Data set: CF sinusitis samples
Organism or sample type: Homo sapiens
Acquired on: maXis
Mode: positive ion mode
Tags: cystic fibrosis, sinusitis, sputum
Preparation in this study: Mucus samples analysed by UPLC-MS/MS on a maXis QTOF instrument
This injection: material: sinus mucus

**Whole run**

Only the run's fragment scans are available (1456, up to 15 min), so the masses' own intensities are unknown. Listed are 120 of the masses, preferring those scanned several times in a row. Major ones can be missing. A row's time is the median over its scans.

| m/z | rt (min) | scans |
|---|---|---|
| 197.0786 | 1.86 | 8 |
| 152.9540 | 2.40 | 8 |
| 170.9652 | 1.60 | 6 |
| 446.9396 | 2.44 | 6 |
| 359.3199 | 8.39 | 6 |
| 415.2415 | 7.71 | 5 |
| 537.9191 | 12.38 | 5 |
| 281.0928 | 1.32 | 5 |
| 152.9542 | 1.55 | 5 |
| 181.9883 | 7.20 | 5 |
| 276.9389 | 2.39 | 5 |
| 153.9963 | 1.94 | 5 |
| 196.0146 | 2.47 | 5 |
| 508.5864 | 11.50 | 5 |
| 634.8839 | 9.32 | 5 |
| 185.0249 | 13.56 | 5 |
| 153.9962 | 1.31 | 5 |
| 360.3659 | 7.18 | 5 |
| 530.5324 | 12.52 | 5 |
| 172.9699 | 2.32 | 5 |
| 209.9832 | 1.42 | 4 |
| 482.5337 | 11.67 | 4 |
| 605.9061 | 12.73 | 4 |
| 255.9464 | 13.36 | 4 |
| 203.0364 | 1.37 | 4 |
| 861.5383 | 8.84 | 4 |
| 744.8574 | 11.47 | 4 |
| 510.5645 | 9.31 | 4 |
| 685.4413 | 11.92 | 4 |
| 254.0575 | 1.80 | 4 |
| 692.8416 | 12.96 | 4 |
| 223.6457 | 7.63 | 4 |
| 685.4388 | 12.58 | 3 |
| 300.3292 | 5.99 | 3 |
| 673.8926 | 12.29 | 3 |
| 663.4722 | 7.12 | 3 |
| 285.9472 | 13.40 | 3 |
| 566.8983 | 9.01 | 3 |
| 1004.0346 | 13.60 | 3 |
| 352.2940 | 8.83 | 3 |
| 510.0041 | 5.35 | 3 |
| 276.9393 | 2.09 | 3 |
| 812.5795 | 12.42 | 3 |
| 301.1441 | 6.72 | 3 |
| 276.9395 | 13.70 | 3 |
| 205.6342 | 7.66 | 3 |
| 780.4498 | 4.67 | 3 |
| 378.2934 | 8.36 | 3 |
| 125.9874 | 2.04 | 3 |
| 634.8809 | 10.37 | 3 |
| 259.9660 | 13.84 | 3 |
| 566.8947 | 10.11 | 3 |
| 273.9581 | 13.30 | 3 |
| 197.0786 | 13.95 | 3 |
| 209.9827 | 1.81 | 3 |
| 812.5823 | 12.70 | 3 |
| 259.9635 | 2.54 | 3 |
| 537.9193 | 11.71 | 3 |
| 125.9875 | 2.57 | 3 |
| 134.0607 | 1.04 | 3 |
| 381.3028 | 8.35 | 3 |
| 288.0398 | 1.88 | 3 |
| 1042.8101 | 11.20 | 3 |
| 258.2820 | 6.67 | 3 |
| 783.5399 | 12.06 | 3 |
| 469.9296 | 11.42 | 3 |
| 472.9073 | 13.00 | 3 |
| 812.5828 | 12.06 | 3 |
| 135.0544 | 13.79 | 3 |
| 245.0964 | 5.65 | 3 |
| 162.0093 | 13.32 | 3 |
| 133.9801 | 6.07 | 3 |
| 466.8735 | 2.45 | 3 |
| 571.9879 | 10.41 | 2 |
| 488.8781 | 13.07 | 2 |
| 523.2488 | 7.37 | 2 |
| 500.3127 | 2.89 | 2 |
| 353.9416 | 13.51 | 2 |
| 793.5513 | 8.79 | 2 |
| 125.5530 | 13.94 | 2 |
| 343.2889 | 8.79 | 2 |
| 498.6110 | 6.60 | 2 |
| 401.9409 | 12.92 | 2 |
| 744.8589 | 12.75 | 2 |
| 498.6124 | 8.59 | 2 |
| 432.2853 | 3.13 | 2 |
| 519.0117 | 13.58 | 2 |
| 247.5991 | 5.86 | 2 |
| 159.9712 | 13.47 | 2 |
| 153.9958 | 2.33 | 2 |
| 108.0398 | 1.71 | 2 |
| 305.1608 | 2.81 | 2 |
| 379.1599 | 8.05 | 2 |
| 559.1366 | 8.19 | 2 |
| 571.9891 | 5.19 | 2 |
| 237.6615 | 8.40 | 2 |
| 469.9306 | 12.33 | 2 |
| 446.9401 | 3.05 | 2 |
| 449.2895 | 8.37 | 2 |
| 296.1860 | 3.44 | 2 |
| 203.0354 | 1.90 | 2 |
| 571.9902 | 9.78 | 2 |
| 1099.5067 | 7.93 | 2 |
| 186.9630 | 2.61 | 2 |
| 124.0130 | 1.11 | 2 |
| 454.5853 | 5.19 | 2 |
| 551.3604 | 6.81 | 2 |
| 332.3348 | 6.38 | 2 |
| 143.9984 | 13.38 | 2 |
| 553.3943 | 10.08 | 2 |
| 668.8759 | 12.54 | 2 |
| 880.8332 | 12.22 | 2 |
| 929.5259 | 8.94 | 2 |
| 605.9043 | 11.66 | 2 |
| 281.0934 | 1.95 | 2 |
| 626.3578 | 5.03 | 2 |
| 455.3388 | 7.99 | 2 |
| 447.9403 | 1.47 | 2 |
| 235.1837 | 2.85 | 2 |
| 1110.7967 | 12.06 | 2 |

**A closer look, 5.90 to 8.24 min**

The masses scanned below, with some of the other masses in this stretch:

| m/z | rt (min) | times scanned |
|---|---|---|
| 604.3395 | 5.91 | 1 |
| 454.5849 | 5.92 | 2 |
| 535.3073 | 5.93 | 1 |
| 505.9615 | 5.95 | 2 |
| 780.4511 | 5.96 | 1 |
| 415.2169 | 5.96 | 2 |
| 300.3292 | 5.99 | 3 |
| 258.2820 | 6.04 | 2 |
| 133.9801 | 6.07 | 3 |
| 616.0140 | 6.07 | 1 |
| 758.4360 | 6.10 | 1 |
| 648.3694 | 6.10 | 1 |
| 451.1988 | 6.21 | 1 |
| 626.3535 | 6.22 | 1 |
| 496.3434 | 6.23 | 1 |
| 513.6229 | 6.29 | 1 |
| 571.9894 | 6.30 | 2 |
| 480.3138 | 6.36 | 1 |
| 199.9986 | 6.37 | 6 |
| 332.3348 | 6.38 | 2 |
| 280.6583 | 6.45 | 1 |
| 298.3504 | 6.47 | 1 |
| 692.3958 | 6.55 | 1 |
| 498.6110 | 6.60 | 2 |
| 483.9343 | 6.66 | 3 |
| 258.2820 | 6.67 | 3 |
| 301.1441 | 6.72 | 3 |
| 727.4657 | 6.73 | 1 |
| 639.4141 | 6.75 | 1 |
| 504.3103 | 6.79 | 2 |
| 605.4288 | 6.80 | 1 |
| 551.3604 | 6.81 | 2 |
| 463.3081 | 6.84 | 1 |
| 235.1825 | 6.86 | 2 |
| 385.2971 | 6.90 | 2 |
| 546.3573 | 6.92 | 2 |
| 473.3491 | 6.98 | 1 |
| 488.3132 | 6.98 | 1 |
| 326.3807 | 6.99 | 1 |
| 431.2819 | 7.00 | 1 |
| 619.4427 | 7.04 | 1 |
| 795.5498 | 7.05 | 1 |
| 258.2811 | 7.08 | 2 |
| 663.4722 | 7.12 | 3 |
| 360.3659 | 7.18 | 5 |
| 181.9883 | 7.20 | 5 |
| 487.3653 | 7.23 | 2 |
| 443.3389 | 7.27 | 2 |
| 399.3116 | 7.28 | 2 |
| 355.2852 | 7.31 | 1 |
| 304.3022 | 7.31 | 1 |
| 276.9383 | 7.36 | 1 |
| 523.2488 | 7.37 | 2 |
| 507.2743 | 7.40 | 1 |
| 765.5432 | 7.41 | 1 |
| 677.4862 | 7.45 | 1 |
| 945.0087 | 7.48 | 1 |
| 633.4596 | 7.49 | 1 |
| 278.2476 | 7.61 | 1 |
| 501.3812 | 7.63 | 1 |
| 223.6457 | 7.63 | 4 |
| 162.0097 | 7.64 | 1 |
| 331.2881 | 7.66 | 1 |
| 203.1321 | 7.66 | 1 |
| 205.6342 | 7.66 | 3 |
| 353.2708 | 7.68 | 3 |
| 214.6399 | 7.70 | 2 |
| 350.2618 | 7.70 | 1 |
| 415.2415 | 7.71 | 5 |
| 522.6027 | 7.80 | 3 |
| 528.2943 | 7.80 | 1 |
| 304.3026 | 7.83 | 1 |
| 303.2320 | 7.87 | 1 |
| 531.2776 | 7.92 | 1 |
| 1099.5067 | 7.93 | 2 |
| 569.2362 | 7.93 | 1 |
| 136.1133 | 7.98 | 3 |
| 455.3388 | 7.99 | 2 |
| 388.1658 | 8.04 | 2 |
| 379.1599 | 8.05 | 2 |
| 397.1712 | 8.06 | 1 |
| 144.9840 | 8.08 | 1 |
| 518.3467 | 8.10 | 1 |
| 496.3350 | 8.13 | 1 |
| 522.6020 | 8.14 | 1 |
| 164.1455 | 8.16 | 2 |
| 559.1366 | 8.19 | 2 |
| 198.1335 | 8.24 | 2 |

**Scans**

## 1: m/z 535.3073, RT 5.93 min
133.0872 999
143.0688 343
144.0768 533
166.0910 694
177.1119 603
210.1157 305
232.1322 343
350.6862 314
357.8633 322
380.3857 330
No annotation.

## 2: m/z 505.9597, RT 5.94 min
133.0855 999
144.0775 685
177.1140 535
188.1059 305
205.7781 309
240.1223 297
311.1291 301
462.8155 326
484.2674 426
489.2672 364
No annotation.

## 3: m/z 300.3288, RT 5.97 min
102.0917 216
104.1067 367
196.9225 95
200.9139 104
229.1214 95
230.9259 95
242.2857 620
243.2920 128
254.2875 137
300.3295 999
Ion formula probably C19H42NO+.

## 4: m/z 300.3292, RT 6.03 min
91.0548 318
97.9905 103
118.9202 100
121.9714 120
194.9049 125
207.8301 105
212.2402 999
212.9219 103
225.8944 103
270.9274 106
Ion formula probably C19H42NO+. This scan alone may not settle the call. Some main peaks are unassigned, so the spectrum may be mixed.

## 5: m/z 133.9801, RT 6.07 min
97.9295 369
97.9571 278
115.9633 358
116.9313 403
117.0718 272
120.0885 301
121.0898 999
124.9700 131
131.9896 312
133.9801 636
Likely inorganic or metal-containing ion. This scan alone may not settle the call. Estimated probability 0.76.

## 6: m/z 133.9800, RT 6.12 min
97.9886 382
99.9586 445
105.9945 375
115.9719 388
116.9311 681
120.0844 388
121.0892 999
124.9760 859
Likely inorganic or metal-containing ion. This scan alone may not settle the call. Estimated probability 0.78.

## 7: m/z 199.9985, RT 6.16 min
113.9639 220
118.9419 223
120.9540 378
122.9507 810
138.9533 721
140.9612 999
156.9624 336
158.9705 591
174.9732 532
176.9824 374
Likely inorganic or metal-containing ion. Estimated probability 0.65.

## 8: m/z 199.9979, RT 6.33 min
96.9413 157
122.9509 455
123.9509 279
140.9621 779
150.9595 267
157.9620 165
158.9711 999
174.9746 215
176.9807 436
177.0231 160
Likely inorganic or metal-containing ion. Estimated probability 0.80.

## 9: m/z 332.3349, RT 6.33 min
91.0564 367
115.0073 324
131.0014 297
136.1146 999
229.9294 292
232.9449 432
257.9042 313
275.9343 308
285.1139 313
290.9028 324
Ion formula probably C23H42N+. This scan alone may not settle the call. Some main peaks are unassigned, so the spectrum may be mixed.

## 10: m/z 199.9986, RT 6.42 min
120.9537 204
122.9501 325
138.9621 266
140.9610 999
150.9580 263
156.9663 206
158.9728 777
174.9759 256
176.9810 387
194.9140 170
Likely inorganic or metal-containing ion. Estimated probability 0.80.

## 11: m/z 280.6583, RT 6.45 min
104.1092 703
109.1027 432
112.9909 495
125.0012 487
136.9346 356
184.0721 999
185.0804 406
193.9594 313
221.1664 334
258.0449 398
Likely inorganic or metal-containing ion. This scan alone may not settle the call. Estimated probability 0.72.

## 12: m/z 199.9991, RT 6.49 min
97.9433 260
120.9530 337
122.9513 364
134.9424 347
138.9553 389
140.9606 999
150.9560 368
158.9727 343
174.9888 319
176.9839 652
Likely inorganic or metal-containing ion. Estimated probability 0.65.

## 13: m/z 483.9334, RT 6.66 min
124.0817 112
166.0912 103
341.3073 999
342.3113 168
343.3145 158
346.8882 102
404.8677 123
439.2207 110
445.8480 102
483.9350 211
No annotation.

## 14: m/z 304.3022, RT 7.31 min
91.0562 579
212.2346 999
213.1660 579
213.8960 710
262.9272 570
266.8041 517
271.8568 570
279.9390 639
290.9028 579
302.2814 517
Ion formula probably C21H38N+. Some main peaks are unassigned, so the spectrum may be mixed.

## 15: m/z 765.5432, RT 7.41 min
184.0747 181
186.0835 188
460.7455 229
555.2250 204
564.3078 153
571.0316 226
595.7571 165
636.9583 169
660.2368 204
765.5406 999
Ion formula probably C39H78N2O10P+. Some main peaks are unassigned, so the spectrum may be mixed.

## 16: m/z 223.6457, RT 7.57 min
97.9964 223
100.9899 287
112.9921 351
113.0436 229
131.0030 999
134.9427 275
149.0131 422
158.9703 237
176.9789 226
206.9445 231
Unassigned.

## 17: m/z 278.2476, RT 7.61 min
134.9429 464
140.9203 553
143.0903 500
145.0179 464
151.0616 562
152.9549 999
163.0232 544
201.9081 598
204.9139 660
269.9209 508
Ion formula probably C16H33NNaO+. This ion alone may not settle the call. Some main peaks are unassigned, so the spectrum may be mixed.

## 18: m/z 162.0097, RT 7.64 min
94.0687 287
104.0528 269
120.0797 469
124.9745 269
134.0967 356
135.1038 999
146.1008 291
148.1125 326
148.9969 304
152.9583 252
No annotation.

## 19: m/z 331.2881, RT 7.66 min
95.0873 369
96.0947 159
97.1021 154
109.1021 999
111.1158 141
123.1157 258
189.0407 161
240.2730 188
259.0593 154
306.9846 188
Ion formula C19H39O4+; adduct and structure open. This scan alone may not settle the call. Some main peaks are unassigned, so the spectrum may be mixed.

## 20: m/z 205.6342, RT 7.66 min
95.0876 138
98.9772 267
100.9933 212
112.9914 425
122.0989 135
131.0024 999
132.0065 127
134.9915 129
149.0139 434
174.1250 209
Not annotated.

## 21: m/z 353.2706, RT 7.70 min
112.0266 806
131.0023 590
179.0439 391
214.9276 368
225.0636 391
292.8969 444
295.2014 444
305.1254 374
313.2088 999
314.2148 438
Ion formula probably C19H38NaO4+. This ion alone may not settle the call. Some main peaks are unassigned, so the spectrum may be mixed.

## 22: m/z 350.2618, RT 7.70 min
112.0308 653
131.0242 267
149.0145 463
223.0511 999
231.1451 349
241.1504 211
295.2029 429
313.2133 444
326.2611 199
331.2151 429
Unknown.

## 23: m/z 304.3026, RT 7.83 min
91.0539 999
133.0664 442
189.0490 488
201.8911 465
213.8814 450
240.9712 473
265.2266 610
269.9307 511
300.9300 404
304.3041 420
Ion formula probably C21H38N+. Some main peaks are unassigned, so the spectrum may be mixed.

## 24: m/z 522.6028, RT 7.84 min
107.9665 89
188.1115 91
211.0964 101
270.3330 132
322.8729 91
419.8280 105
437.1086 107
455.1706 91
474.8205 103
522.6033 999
Ion formula probably C36H76N+. This scan alone may not settle the call.

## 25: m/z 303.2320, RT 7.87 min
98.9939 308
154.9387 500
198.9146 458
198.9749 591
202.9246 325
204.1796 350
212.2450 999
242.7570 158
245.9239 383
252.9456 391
Ion formula C18H32NaO2+; adduct and structure open. This ion alone may not settle the call. Some main peaks are unassigned, so the spectrum may be mixed.

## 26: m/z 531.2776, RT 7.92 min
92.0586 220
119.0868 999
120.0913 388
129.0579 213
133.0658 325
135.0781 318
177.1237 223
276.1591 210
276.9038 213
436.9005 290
Not annotated.

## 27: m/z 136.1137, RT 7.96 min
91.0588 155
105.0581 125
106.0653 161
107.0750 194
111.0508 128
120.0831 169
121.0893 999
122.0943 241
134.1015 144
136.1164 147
Ion formula C9H14N+; adduct and structure open. This scan alone may not settle the call.

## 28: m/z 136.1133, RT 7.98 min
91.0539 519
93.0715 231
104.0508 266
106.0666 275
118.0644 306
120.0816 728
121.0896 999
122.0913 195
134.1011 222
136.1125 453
Ion formula C9H14N+; adduct and structure open. This scan alone may not settle the call. Estimated probability 0.98.
Peak assignments: 91.0539 C7H7+ loss of C2H7N | 106.0666 C7H8N+ loss of C2H6 | 120.0816 C8H10N+ loss of CH4 | 121.0896 C8H11N+• | 136.1125 precursor

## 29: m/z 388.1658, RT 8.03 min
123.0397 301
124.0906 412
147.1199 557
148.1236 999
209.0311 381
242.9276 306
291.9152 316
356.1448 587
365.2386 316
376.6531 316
Unassigned.

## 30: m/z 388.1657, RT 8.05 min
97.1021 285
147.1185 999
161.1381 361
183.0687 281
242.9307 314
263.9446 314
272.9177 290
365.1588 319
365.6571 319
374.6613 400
Not annotated.

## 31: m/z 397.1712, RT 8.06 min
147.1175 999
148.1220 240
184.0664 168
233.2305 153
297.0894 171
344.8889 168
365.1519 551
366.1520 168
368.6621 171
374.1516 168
Ion formula probably C23H26ClN2O2+.

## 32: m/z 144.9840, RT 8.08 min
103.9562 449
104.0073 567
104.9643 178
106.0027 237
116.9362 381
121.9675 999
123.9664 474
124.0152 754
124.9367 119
Likely inorganic or metal-containing ion. Estimated probability 0.80.

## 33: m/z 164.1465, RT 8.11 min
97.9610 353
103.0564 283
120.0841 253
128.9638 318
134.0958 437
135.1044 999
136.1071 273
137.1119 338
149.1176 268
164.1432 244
Unknown.

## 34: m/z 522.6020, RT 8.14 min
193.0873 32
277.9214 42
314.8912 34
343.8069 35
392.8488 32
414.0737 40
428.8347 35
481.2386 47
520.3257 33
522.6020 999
Ion formula probably C36H76N+. This scan alone may not settle the call.

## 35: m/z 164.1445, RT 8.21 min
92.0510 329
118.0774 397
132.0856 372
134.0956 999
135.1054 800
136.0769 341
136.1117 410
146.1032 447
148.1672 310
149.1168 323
Ion formula probably C11H18N+.

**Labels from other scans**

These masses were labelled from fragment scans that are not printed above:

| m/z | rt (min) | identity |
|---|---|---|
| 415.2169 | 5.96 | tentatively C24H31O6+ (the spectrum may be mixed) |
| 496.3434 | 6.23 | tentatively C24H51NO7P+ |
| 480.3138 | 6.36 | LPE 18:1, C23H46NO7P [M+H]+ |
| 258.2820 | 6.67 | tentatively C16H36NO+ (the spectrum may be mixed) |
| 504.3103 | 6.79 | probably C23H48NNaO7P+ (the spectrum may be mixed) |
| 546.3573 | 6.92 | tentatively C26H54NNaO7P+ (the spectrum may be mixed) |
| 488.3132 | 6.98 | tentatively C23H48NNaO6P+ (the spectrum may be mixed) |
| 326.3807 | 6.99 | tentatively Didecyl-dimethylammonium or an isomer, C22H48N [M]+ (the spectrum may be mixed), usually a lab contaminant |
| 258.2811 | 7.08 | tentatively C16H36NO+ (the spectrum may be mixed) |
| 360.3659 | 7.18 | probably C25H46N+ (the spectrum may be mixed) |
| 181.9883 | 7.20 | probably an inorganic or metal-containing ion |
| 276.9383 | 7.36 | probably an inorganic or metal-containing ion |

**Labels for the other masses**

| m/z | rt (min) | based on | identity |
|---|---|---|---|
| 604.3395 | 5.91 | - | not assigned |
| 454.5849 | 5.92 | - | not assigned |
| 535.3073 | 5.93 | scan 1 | not assigned |
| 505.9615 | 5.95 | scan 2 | not assigned |
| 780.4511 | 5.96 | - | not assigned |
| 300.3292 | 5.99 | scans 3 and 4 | tentatively C19H42NO+ |
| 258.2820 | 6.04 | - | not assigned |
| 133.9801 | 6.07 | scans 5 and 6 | probably an inorganic or metal-containing ion |
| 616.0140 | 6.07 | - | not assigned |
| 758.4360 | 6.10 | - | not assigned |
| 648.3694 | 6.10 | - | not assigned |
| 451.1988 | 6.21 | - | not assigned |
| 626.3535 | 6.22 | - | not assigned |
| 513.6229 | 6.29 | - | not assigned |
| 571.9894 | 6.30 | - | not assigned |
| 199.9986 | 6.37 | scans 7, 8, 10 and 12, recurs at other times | probably an inorganic or metal-containing ion (perhaps background, or a peak's tail) |
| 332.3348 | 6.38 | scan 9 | tentatively C23H42N+ (the spectrum may be mixed) |
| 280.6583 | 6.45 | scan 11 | probably an inorganic or metal-containing ion |
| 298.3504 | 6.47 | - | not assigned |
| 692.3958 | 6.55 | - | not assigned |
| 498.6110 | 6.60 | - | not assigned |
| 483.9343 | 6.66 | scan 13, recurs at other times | not assigned (perhaps background, or a peak's tail) |
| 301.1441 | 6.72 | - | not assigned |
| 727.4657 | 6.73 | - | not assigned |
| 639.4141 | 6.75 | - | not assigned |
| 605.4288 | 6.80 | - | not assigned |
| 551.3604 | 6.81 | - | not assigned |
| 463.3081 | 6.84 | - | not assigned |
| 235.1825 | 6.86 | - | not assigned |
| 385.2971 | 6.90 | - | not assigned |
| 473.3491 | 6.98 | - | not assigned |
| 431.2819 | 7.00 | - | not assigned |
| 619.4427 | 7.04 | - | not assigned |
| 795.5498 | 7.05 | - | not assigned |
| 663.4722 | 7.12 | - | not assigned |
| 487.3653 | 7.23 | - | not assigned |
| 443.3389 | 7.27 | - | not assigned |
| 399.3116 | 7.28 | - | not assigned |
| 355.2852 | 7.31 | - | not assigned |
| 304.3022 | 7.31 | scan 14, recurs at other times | tentatively C21H38N+ (the spectrum may be mixed) (perhaps background, or a peak's tail) |
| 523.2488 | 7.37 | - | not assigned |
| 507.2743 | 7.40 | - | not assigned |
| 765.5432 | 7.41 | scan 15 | tentatively C39H78N2O10P+ (the spectrum may be mixed) |
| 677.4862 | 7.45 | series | likely a PEG-type polymer or detergent, one of a series 44.026 Da apart in neutral mass |
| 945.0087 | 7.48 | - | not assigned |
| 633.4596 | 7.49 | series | likely a PEG-type polymer or detergent, one of a series 44.026 Da apart in neutral mass |
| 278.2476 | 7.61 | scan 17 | tentatively C16H33NNaO+ (the spectrum may be mixed) |
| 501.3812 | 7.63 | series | likely a PEG-type polymer or detergent, one of a series 44.026 Da apart in neutral mass |
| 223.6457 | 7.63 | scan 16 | not assigned |
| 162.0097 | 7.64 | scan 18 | not assigned |
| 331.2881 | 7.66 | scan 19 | probably C19H39O4+ (the spectrum may be mixed) |
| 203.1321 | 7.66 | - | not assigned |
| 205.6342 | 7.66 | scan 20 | not assigned |
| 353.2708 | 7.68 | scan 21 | tentatively C19H38NaO4+ (the spectrum may be mixed) |
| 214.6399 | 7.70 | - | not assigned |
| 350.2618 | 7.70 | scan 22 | not assigned |
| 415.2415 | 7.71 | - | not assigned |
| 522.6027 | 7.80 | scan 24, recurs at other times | tentatively C36H76N+ (perhaps background, or a peak's tail) |
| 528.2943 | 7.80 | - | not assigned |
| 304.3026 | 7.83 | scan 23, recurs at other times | tentatively C21H38N+ (the spectrum may be mixed) (perhaps background, or a peak's tail) |
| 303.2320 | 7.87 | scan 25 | probably C18H32NaO2+ (the spectrum may be mixed) |
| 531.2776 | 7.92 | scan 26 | not assigned |
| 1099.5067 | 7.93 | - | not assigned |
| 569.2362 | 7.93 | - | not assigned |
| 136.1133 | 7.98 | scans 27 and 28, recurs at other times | probably C9H14N+ (perhaps background, or a peak's tail) |
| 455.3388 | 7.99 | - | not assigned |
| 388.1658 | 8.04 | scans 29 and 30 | not assigned |
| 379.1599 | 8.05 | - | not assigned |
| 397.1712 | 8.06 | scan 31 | tentatively C23H26ClN2O2+ |
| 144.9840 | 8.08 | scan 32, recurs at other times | probably an inorganic or metal-containing ion (perhaps background, or a peak's tail) |
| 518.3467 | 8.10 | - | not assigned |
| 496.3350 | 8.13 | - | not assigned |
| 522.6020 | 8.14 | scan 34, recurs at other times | tentatively C36H76N+ (perhaps background, or a peak's tail) |
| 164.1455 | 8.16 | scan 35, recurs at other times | tentatively C11H18N+ (perhaps background, or a peak's tail) |
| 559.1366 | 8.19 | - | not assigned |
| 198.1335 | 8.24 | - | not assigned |